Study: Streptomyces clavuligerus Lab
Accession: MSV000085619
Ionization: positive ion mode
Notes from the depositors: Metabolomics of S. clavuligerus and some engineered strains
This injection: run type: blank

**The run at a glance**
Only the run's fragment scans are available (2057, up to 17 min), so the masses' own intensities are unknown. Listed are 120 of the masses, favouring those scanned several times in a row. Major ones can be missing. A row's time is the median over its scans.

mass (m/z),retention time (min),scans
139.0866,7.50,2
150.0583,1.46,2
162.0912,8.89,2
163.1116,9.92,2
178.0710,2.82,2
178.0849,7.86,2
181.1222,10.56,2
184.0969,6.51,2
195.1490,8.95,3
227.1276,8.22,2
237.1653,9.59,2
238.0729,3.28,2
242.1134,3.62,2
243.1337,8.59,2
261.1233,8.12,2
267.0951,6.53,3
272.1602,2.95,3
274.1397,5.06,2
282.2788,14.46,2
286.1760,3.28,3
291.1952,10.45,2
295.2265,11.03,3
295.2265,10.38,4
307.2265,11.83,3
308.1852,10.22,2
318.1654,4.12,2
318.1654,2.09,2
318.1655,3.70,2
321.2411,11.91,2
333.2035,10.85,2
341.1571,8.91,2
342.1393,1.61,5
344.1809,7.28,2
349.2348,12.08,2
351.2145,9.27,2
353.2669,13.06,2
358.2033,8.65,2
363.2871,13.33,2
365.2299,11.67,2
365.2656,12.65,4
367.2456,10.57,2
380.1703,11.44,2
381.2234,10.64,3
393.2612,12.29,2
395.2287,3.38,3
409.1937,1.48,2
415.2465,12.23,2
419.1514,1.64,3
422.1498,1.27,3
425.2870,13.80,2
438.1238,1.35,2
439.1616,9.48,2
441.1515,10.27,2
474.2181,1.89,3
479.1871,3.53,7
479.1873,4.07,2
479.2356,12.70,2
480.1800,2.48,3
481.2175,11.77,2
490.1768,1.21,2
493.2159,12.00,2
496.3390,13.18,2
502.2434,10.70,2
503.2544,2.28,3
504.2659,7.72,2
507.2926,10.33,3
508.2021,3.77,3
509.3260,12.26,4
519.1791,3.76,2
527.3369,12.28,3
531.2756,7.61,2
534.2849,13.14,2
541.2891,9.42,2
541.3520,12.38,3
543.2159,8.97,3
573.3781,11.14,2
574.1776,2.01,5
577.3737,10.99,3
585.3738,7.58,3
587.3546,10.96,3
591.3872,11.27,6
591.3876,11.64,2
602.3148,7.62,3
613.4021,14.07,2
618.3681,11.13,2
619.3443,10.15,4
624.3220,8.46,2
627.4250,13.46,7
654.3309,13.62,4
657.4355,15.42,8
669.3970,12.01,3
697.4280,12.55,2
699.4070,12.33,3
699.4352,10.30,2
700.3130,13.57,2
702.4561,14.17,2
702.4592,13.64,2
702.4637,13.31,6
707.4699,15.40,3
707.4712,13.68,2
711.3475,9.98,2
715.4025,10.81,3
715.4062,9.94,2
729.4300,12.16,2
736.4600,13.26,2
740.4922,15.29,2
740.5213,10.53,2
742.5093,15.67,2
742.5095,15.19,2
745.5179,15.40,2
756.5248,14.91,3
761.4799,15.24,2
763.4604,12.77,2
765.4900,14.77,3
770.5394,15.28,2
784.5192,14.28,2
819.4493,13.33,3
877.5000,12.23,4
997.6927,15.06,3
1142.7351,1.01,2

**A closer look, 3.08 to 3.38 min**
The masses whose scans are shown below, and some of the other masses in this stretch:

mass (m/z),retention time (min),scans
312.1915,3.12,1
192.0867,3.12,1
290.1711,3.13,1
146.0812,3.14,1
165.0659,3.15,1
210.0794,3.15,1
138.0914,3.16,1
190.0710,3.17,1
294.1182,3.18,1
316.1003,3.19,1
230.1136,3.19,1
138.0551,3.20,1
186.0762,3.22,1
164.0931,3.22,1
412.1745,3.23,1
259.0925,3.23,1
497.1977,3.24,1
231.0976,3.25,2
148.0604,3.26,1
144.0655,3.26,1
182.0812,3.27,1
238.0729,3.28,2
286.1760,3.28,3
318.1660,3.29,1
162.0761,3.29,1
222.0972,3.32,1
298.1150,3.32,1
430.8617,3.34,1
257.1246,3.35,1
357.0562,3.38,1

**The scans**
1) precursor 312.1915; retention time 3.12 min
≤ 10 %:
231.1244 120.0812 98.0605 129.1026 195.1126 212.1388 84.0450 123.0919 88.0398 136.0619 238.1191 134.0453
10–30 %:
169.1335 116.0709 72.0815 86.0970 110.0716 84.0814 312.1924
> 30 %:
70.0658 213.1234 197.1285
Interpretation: Tentative: Val-pro-pro (C15H25N3O4, [M+H]+), C1CCC(C(=O)O)N1C(=O)C1CCCN1C(=O)C(N)C(C)C, or a close isomer. Belongs to Polypeptides.
Peak assignments: 312.1924 precursor | 213.1234 C10H17N2O3+ (loss of C5H9NO) | 197.1285 C10H17N2O2+ | 169.1335 C9H17N2O+ | 116.0709 C5H10NO2+ | 72.0815 C4H10N+ | 70.0658 C4H8N+

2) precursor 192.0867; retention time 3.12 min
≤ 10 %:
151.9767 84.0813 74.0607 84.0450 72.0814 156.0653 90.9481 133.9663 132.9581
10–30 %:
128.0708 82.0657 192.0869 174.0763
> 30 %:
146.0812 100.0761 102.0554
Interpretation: Likely formula C7H13NO5 ([M+H]+, ion C7H14NO5+). Likely class: Carboxylic acids and derivatives.
Peak assignments: 192.0869 precursor | 174.0763 C7H12NO4+ (loss of H2O) | 146.0812 C6H12NO3+ (loss of CH2O2) | 128.0708 C6H10NO2+ (loss of CH2O2 + H2O) | 102.0554 C4H8NO2+ (loss of C3H6O3) | 100.0761 C5H10NO+ (loss of C2H4O4) | 84.0813 C5H10N+ | 82.0657 C5H8N+ | 74.0607 C3H8NO+
Structure candidates for C7H13NO5 [M+H]+, most likely first: CC(NC(C(=O)O)C(C)O)C(=O)O: 0.20 | not listed: 0.80

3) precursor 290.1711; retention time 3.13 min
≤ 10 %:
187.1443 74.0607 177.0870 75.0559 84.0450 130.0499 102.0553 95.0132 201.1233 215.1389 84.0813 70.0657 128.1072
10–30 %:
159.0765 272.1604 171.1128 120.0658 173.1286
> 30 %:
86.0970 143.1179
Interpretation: Likely formula C12H23N3O5 ([M+H]+, ion C12H24N3O5+).
Peak assignments: 272.1604 C12H22N3O4+ (loss of H2O) | 187.1443 C9H19N2O2+ | 177.0870 C6H13N2O4+ | 173.1286 C8H17N2O2+ | 171.1128 C8H15N2O2+ | 159.0765 C6H11N2O3+ | 143.1179 C7H15N2O+ | 120.0658 C4H10NO3+ | 86.0970 C5H12N+ | 84.0450 C4H6NO+ | 75.0559 C2H7N2O+ | 74.0607 C3H8NO+
Structure candidates for C12H23N3O5 [M+H]+, most likely first: Gly-Ile-Thr, CCC(C)C(NC(=O)CN)C(=O)NC(C(=O)O)C(C)O: 0.23 | Gly-Leu-Thr, CC(C)CC(NC(=O)CN)C(=O)NC(C(=O)O)C(C)O: 0.05 | not listed: 0.72

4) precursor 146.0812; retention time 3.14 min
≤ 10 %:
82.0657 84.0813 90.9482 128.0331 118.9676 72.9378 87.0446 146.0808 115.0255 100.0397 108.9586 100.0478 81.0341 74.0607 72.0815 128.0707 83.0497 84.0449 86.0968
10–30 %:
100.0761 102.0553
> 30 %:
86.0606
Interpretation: Ion formula C6H12NO3+; adduct and structure open.
Peak assignments: 146.0808 precursor | 102.0553 C4H8NO2+ (loss of C2H4O) | 100.0761 C5H10NO+ (loss of CH2O2) | 100.0397 C4H6NO2+ (loss of C2H6O) | 87.0446 C4H7O2+ (loss of C2H5NO) | 86.0606 C4H8NO+ (loss of C2H4O2) | 84.0813 C5H10N+ (loss of CH2O3) | 82.0657 C5H8N+ (loss of CH2O2 + H2O)

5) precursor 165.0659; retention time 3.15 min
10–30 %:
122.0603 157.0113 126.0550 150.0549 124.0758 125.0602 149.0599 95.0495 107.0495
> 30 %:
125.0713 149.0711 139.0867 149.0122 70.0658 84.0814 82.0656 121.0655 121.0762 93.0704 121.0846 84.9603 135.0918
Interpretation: Likely formula C8H8N2O2 ([M+H]+, ion C8H9N2O2+).

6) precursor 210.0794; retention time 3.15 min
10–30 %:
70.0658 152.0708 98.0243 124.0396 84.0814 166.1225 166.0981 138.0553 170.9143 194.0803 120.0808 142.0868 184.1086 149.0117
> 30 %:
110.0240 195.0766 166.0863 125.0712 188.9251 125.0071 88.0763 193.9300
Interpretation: Ion formula probably C7H16NO4S+. This spectrum alone may not be enough to confirm it. Much of the strong signal is not assigned to this ion.

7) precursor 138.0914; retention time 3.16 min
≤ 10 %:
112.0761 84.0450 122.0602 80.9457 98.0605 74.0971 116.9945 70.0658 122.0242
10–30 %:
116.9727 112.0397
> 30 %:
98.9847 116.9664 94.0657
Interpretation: Ion formula C8H12NO+; adduct and structure open. Much of the strong signal is not assigned to this ion.

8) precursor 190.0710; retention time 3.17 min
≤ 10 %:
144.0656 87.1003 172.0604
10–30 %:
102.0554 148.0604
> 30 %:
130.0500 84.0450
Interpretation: N-acetyl-dl-glutamic acid, C7H11NO5, [M+H]+, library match (level 2). SMILES C(CC(NC(C)=O)C(=O)O)C(=O)O.
Peak assignments: 172.0604 C7H10NO4+ (loss of H2O) | 148.0604 C5H10NO4+ (loss of C2H2O) | 144.0656 C6H10NO3+ (loss of CH2O2) | 130.0500 C5H8NO3+ (*CC(NC(C)=O)C(=O)O) | 102.0554 C4H8NO2+ (loss of C3H4O3) | 84.0450 C4H6NO+

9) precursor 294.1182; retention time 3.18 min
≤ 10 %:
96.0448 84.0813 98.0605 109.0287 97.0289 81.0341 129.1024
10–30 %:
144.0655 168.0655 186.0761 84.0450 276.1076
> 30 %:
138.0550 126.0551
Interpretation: [M+H]+, C11H19NO8, CC(O)=NC1C(O)OC(CO)C(O)C1OC(C)C(=O)O, N-Acetylmuramic Acid [level 2].
Peak assignments: 276.1076 C11H18NO7+ (loss of H2O) | 186.0761 C8H12NO4+ | 168.0655 C8H10NO3+ | 144.0655 C6H10NO3+ | 138.0550 C7H8NO2+ | 126.0551 C6H8NO2+ | 109.0287 C6H5O2+ | 98.0605 C5H8NO+ | 97.0289 C5H5O2+ | 96.0448 C5H6NO+ | 84.0450 C4H6NO+ | 81.0341 C5H5O+

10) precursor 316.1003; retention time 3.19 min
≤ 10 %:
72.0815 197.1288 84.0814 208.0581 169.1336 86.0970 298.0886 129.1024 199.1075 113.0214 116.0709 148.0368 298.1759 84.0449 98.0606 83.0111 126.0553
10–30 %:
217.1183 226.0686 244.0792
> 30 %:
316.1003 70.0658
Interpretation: Comes out with scan 9, and together they fit one molecule, C11H19NO8, as [M+H]+ there and [M+Na]+ here. Likely N-Acetylmuramic Acid, CC(=O)NC1C(O)OC(CO)C(O)C1OC(C)C(=O)O or a close isomer (C11H19NO8, [M+Na]+). Likely class: Organooxygen compounds.
Peak assignments: 316.1003 precursor | 244.0792 C8H15NNaO6+ (loss of C3H4O2) | 226.0686 C8H13NNaO5+ (loss of C3H6O3) | 208.0581 C8H11NNaO4+ | 148.0368 C6H7NNaO2+ | 116.0709 C5H10NO2+ | 113.0214 C3H6NaO3+ | 86.0970 C5H12N+ | 84.0814 C5H10N+ | 84.0449 C4H6NO+ | 72.0815 C4H10N+ | 70.0658 C4H8N+
Structure candidates for C11H19NO8 [M+Na]+, most likely first: N-Acetylmuramic Acid, CC(=O)NC1C(O)OC(CO)C(O)C1OC(C)C(=O)O: 0.62 | CC(=O)NC1C(O)OC(CO)C(O)C1OC(=O)C(C)O: 0.04 | 2-Acetamido-4-O-(1-carboxyethyl)-2-deoxyglucose, CC(=O)NC1C(O)OC(CO)C(OC(C)C(=O)O)C1O: 0.04 | not listed: 0.30

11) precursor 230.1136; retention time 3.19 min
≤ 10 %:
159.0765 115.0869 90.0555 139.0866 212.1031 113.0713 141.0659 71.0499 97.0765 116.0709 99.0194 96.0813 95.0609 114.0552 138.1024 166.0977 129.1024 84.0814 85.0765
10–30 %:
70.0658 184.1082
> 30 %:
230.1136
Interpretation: Ion formula C9H16N3O4+; adduct and structure open. Likely class: Carboxylic acids and derivatives.
Peak assignments: 230.1136 precursor | 212.1031 C9H14N3O3+ (loss of H2O) | 184.1082 C8H14N3O2+ (loss of CH2O2) | 159.0765 C6H11N2O3+ (loss of C3H5NO) | 141.0659 C6H9N2O2+ (loss of C3H7NO2) | 139.0866 C7H11N2O+ (loss of C2H5NO3) | 138.1024 C7H12N3+ (loss of C2H4O4) | 116.0709 C5H10NO2+ | 115.0869 C5H11N2O+ | 114.0552 C5H8NO2+ | 113.0713 C5H9N2O+ | 99.0194 C3H3N2O2+ | 97.0765 C5H9N2+ | 96.0813 C6H10N+ | 95.0609 C5H7N2+ | 90.0555 C3H8NO2+ | 71.0499 C4H7O+ | 70.0658 C4H8N+

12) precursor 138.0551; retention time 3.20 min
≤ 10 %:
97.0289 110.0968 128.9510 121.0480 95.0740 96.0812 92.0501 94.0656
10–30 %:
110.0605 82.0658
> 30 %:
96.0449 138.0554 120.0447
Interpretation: Ion formula C7H8NO2+; adduct and structure open. May be an in-source fragment.
Peak assignments: 138.0554 precursor | 120.0447 C7H6NO+ (loss of H2O) | 110.0605 C6H8NO+ (loss of CO) | 97.0289 C5H5O2+ (loss of C2H3N) | 96.0449 C5H6NO+ (loss of C2H2O) | 82.0658 C5H8N+ (loss of C2O2)

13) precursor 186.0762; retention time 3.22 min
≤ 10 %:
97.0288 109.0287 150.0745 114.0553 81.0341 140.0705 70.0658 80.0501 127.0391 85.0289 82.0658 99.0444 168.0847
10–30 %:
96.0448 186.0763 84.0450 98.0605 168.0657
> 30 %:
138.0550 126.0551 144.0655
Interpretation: Ion formula C8H12NO4+; adduct and structure open.
Peak assignments: 186.0763 precursor | 168.0657 C8H10NO3+ (loss of H2O) | 144.0655 C6H10NO3+ (loss of C2H2O) | 138.0550 C7H8NO2+ (loss of CH4O2) | 126.0551 C6H8NO2+ (loss of C2H4O2) | 114.0553 C5H8NO2+ (loss of C3H4O2) | 109.0287 C6H5O2+ (loss of C2H7NO2) | 98.0605 C5H8NO+ (loss of C3H4O3) | 97.0288 C5H5O2+ (loss of C3H7NO2) | 96.0448 C5H6NO+ (loss of C3H6O3) | 84.0450 C4H6NO+ | 81.0341 C5H5O+

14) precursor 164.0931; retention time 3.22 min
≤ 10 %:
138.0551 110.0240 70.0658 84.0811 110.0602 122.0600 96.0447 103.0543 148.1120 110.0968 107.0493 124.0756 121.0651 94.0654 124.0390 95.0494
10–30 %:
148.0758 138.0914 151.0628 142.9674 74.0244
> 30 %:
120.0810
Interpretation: Low-mass fragments fit 122.0600 C7H8NO+, 120.0810 C8H10N+, 110.0602 C6H8NO+, 96.0447 C5H6NO+, 84.0811 C5H10N+, 70.0658 C4H8N+. Commonly read as 120.0810 (phenylalanine immonium), though other structures fit. No formula scored well. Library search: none.

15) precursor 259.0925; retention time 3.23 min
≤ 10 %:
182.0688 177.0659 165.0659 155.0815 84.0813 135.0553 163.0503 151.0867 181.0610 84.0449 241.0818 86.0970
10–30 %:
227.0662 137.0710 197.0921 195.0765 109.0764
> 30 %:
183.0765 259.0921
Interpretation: Likely formula C10H14N2O6 ([M+H]+, ion C10H15N2O6+). Likely class: Carboxylic acids and derivatives.
Peak assignments: 259.0921 precursor | 227.0662 C9H11N2O5+ (loss of CH4O) | 197.0921 C9H13N2O3+ (loss of CH2O3) | 195.0765 C9H11N2O3+ (loss of CH2O2 + H2O) | 183.0765 C8H11N2O3+ (loss of C2H4O3) | 177.0659 C9H9N2O2+ | 165.0659 C8H9N2O2+ (loss of C2H6O4) | 155.0815 C7H11N2O2+ | 137.0710 C7H9N2O+ | 109.0764 C6H9N2+

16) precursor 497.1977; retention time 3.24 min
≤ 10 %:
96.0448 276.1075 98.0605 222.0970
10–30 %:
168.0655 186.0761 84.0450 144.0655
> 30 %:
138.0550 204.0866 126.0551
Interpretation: Neutral formula C19H32N2O13 ([M+H]+); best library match (NAG)(NAM)-None, SMILES CC(=O)NC1C(OC2C(CO)OC(O)C(NC(C)=O)C2OC(C)C(=O)O)OC(CO)C(O)C1O. Belongs to Organic oxygen compounds / Organooxygen compounds.
Peak assignments: 276.1075 C11H18NO7+ (*C1C(CO)OC(O)C(NC(C)=O)C1OC(C)C(=O)O) | 204.0866 C8H14NO5+ HexNAc oxonium | 186.0761 C8H12NO4+ | 168.0655 C8H10NO3+ | 144.0655 C6H10NO3+ | 138.0550 C7H8NO2+ | 126.0551 C6H8NO2+ | 98.0605 C5H8NO+ | 84.0450 C4H6NO+

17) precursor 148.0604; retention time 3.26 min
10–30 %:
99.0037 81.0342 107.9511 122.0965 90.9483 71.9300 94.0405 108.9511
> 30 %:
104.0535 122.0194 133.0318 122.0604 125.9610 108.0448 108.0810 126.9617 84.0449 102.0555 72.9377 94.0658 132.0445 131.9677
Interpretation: Likely formula C5H9NO4 ([M+H]+, ion C5H10NO4+). Much of the strong signal is not assigned to this ion.

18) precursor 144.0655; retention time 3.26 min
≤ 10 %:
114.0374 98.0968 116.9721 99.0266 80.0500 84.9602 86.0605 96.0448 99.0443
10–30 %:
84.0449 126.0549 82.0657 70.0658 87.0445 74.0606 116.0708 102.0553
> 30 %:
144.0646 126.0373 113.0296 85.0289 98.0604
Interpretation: Ion formula C6H10NO3+; adduct and structure open.
Peak assignments: 144.0646 precursor | 126.0549 C6H8NO2+ (loss of H2O) | 116.0708 C5H10NO2+ (loss of CO) | 102.0553 C4H8NO2+ (loss of C2H2O) | 99.0443 C5H7O2+ (loss of CH3NO) | 98.0604 C5H8NO+ (loss of CH2O2) | 96.0448 C5H6NO+ (loss of CH4O2) | 87.0445 C4H7O2+ (loss of C2H3NO) | 86.0605 C4H8NO+ (loss of C2H2O2) | 85.0289 C4H5O2+ (loss of C2H5NO) | 84.0449 C4H6NO+ (loss of C2H4O2) | 82.0657 C5H8N+ (loss of CH2O3) | 80.0500 C5H6N+ (loss of CH2O2 + H2O) | 74.0606 C3H8NO+ (loss of C3H2O2) | 70.0658 C4H8N+ (loss of C2H2O3)

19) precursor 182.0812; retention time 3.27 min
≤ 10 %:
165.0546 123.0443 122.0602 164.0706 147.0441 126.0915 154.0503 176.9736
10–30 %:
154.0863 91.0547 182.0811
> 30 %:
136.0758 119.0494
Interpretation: C9H11NO3, [M+H]+: Tyrosine or an isomer (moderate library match). C(=O)(O)C(N)Cc1ccc(O)cc1. (Carboxylic acids and derivatives).
Peak assignments: 182.0811 precursor | 165.0546 C9H9O3+ (loss of NH3) | 147.0441 C9H7O2+ (loss of H2O + NH3) | 136.0758 C8H10NO+ (loss of CH2O2) | 123.0443 C7H7O2+ (loss of C2H5NO) | 119.0494 C8H7O+ (loss of CH5NO2) | 91.0547 C7H7+ (loss of C2H5NO3)

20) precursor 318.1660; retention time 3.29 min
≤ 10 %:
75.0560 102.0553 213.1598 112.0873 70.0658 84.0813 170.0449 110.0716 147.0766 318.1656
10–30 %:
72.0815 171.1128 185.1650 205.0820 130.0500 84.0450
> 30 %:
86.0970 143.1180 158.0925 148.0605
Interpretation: Tentatively Leu-Gly-Glu, CC(C)CC(N)C(=O)NCC(=O)NC(CCC(=O)O)C(=O)O or a related isomer (C13H23N3O6, [M+H]+). Likely class: Polypeptides.
Peak assignments: 318.1656 precursor | 213.1598 C11H21N2O2+ | 205.0820 C7H13N2O5+ | 185.1650 C10H21N2O+ | 171.1128 C8H15N2O2+ | 158.0925 C6H12N3O2+ | 148.0605 C5H10NO4+ | 143.1180 C7H15N2O+ | 130.0500 C5H8NO3+ | 112.0873 C5H10N3+ | 102.0553 C4H8NO2+ | 86.0970 C5H12N+ | 84.0813 C5H10N+ | 84.0450 C4H6NO+ | 75.0560 C2H7N2O+ | 72.0815 C4H10N+ | 70.0658 C4H8N+

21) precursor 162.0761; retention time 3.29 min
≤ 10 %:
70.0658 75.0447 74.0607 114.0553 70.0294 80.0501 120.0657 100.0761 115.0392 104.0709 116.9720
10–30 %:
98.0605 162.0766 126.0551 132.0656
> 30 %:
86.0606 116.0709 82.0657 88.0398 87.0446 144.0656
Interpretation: Ion formula C6H12NO4+; adduct and structure open. Likely class: Carboxylic acids and derivatives.
Peak assignments: 162.0766 precursor | 144.0656 C6H10NO3+ (loss of H2O) | 132.0656 C5H10NO3+ (loss of CH2O) | 126.0551 C6H8NO2+ (loss of 2 H2O) | 116.0709 C5H10NO2+ (loss of CH2O2) | 114.0553 C5H8NO2+ (loss of CH4O2) | 98.0605 C5H8NO+ (loss of CH2O2 + H2O) | 88.0398 C3H6NO2+ (loss of C3H6O2) | 87.0446 C4H7O2+ (loss of C2H5NO2) | 86.0606 C4H8NO+ (loss of C2H4O3) | 82.0657 C5H8N+ (loss of CH4O4) | 80.0501 C5H6N+ | 75.0447 C3H7O2+ (loss of C3H5NO2) | 74.0607 C3H8NO+ (loss of C3H4O3) | 70.0658 C4H8N+ (loss of C2H4O4) | 70.0294 C3H4NO+ (loss of C3H8O3)

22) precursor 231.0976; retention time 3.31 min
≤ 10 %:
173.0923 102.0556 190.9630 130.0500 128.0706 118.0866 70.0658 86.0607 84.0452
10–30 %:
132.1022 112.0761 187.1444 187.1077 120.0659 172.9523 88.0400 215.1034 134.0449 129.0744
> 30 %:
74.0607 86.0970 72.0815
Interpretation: Likely formula C9H14N2O5 ([M+H]+, ion C9H15N2O5+).
Peak assignments: 187.1077 C8H15N2O3+ (loss of CO2) | 173.0923 C7H13N2O3+ (loss of C2H2O2) | 134.0449 C4H8NO4+ (loss of C5H7NO) | 132.1022 C6H14NO2+ (loss of C3HNO3) | 130.0500 C5H8NO3+ | 128.0706 C6H10NO2+ | 120.0659 C4H10NO3+ | 118.0866 C5H12NO2+ | 112.0761 C6H10NO+ | 102.0556 C4H8NO2+ | 88.0400 C3H6NO2+ | 86.0970 C5H12N+ | 86.0607 C4H8NO+ | 84.0452 C4H6NO+ | 74.0607 C3H8NO+ | 72.0815 C4H10N+ | 70.0658 C4H8N+
Structure candidates for C9H14N2O5 [M+H]+, most likely first: H-Pro-Asp-OH, O=C(O)CC(NC(=O)C1CCCN1)C(=O)O: 0.33 | not listed: 0.67

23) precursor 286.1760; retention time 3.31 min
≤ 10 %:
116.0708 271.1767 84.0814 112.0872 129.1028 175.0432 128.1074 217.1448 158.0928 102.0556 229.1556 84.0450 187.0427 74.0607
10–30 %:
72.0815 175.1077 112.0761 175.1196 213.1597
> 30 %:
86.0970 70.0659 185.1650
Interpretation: Likely formula C13H23N3O4 ([M+H]+, ion C13H24N3O4+).
Peak assignments: 213.1597 C11H21N2O2+ (loss of C2H3NO2) | 185.1650 C10H21N2O+ | 175.1077 C7H15N2O3+ | 129.1028 C6H13N2O+ | 116.0708 C5H10NO2+ | 112.0872 C5H10N3+ | 112.0761 C6H10NO+ | 86.0970 C5H12N+ | 84.0814 C5H10N+ | 72.0815 C4H10N+ | 70.0659 C4H8N+

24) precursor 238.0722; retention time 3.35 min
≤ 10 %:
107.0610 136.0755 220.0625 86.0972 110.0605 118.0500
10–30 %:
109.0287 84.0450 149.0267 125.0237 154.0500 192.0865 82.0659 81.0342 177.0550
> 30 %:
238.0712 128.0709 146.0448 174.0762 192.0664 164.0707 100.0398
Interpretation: Likely formula C11H11NO5 ([M+H]+, ion C11H12NO5+).
Peak assignments: 238.0712 precursor | 192.0664 C10H10NO3+ (loss of CH2O2) | 177.0550 C10H9O3+ (loss of CH3NO2) | 164.0707 C9H10NO2+ (loss of C2H2O3) | 154.0500 C7H8NO3+ (loss of C4H4O2) | 146.0448 C5H8NO4+ (loss of C6H4O) | 136.0755 C8H10NO+ | 125.0237 C6H5O3+ | 118.0500 C4H8NO3+ | 110.0605 C6H8NO+ | 109.0287 C6H5O2+ | 100.0398 C4H6NO2+ | 84.0450 C4H6NO+ | 82.0659 C5H8N+ | 81.0342 C5H5O+

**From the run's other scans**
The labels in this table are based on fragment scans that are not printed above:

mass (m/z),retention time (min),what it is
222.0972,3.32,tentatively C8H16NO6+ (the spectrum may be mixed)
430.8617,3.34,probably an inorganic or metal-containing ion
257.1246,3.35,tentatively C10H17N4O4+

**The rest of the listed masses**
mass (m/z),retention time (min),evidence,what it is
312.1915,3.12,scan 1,"tentatively Val-pro-pro or an isomer, C15H25N3O4 [M+H]+"
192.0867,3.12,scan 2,probably C7H13NO5 [M+H]+
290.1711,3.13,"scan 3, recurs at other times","probably C12H23N3O5 [M+H]+ (perhaps background, or a peak's tail)"
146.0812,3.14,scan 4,C6H12NO3+
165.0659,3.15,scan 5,probably C8H8N2O2 [M+H]+
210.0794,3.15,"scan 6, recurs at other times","tentatively C7H16NO4S+ (the spectrum may be mixed) (perhaps background, or a peak's tail)"
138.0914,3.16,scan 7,probably C8H12NO+ (the spectrum may be mixed)
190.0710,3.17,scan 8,"putatively N-acetyl-dl-glutamic acid, C7H11NO5 [M+H]+"
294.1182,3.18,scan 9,"putatively N-Acetylmuramic Acid, C11H19NO8 [M+H]+"
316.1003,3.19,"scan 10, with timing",probably [M+Na]+ of the molecule that gives 294.1182 (putatively N-Acetylmuramic Acid)
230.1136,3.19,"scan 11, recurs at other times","C9H16N3O4+ (perhaps background, or a peak's tail)"
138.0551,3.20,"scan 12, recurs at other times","C7H8NO2+ (perhaps background, or a peak's tail)"
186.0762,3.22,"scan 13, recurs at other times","C8H12NO4+ (perhaps background, or a peak's tail)"
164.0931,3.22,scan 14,unknown
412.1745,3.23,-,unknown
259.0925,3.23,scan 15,probably C10H14N2O6 [M+H]+
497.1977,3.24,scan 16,"putatively (NAG)(NAM)-None, C19H32N2O13 [M+H]+"
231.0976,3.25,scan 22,probably C9H14N2O5 [M+H]+
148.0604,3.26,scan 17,probably C5H9NO4 [M+H]+ (the spectrum may be mixed)
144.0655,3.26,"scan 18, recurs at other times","C6H10NO3+ (perhaps background, or a peak's tail)"
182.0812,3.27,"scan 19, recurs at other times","tentatively Tyrosine or an isomer, C9H11NO3 [M+H]+ (perhaps background, or a peak's tail)"
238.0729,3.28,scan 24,probably C11H11NO5 [M+H]+
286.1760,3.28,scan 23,probably C13H23N3O4 [M+H]+
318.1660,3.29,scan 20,"tentatively Leu-Gly-Glu or an isomer, C13H23N3O6 [M+H]+"
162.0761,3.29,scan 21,C6H12NO4+
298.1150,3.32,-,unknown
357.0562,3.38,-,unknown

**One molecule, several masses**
- At 3.18 min, 2 masses probably come from one molecule, putatively N-Acetylmuramic Acid (C11H19NO8): 294.1182 [M+H]+ and 316.1003 [M+Na]+.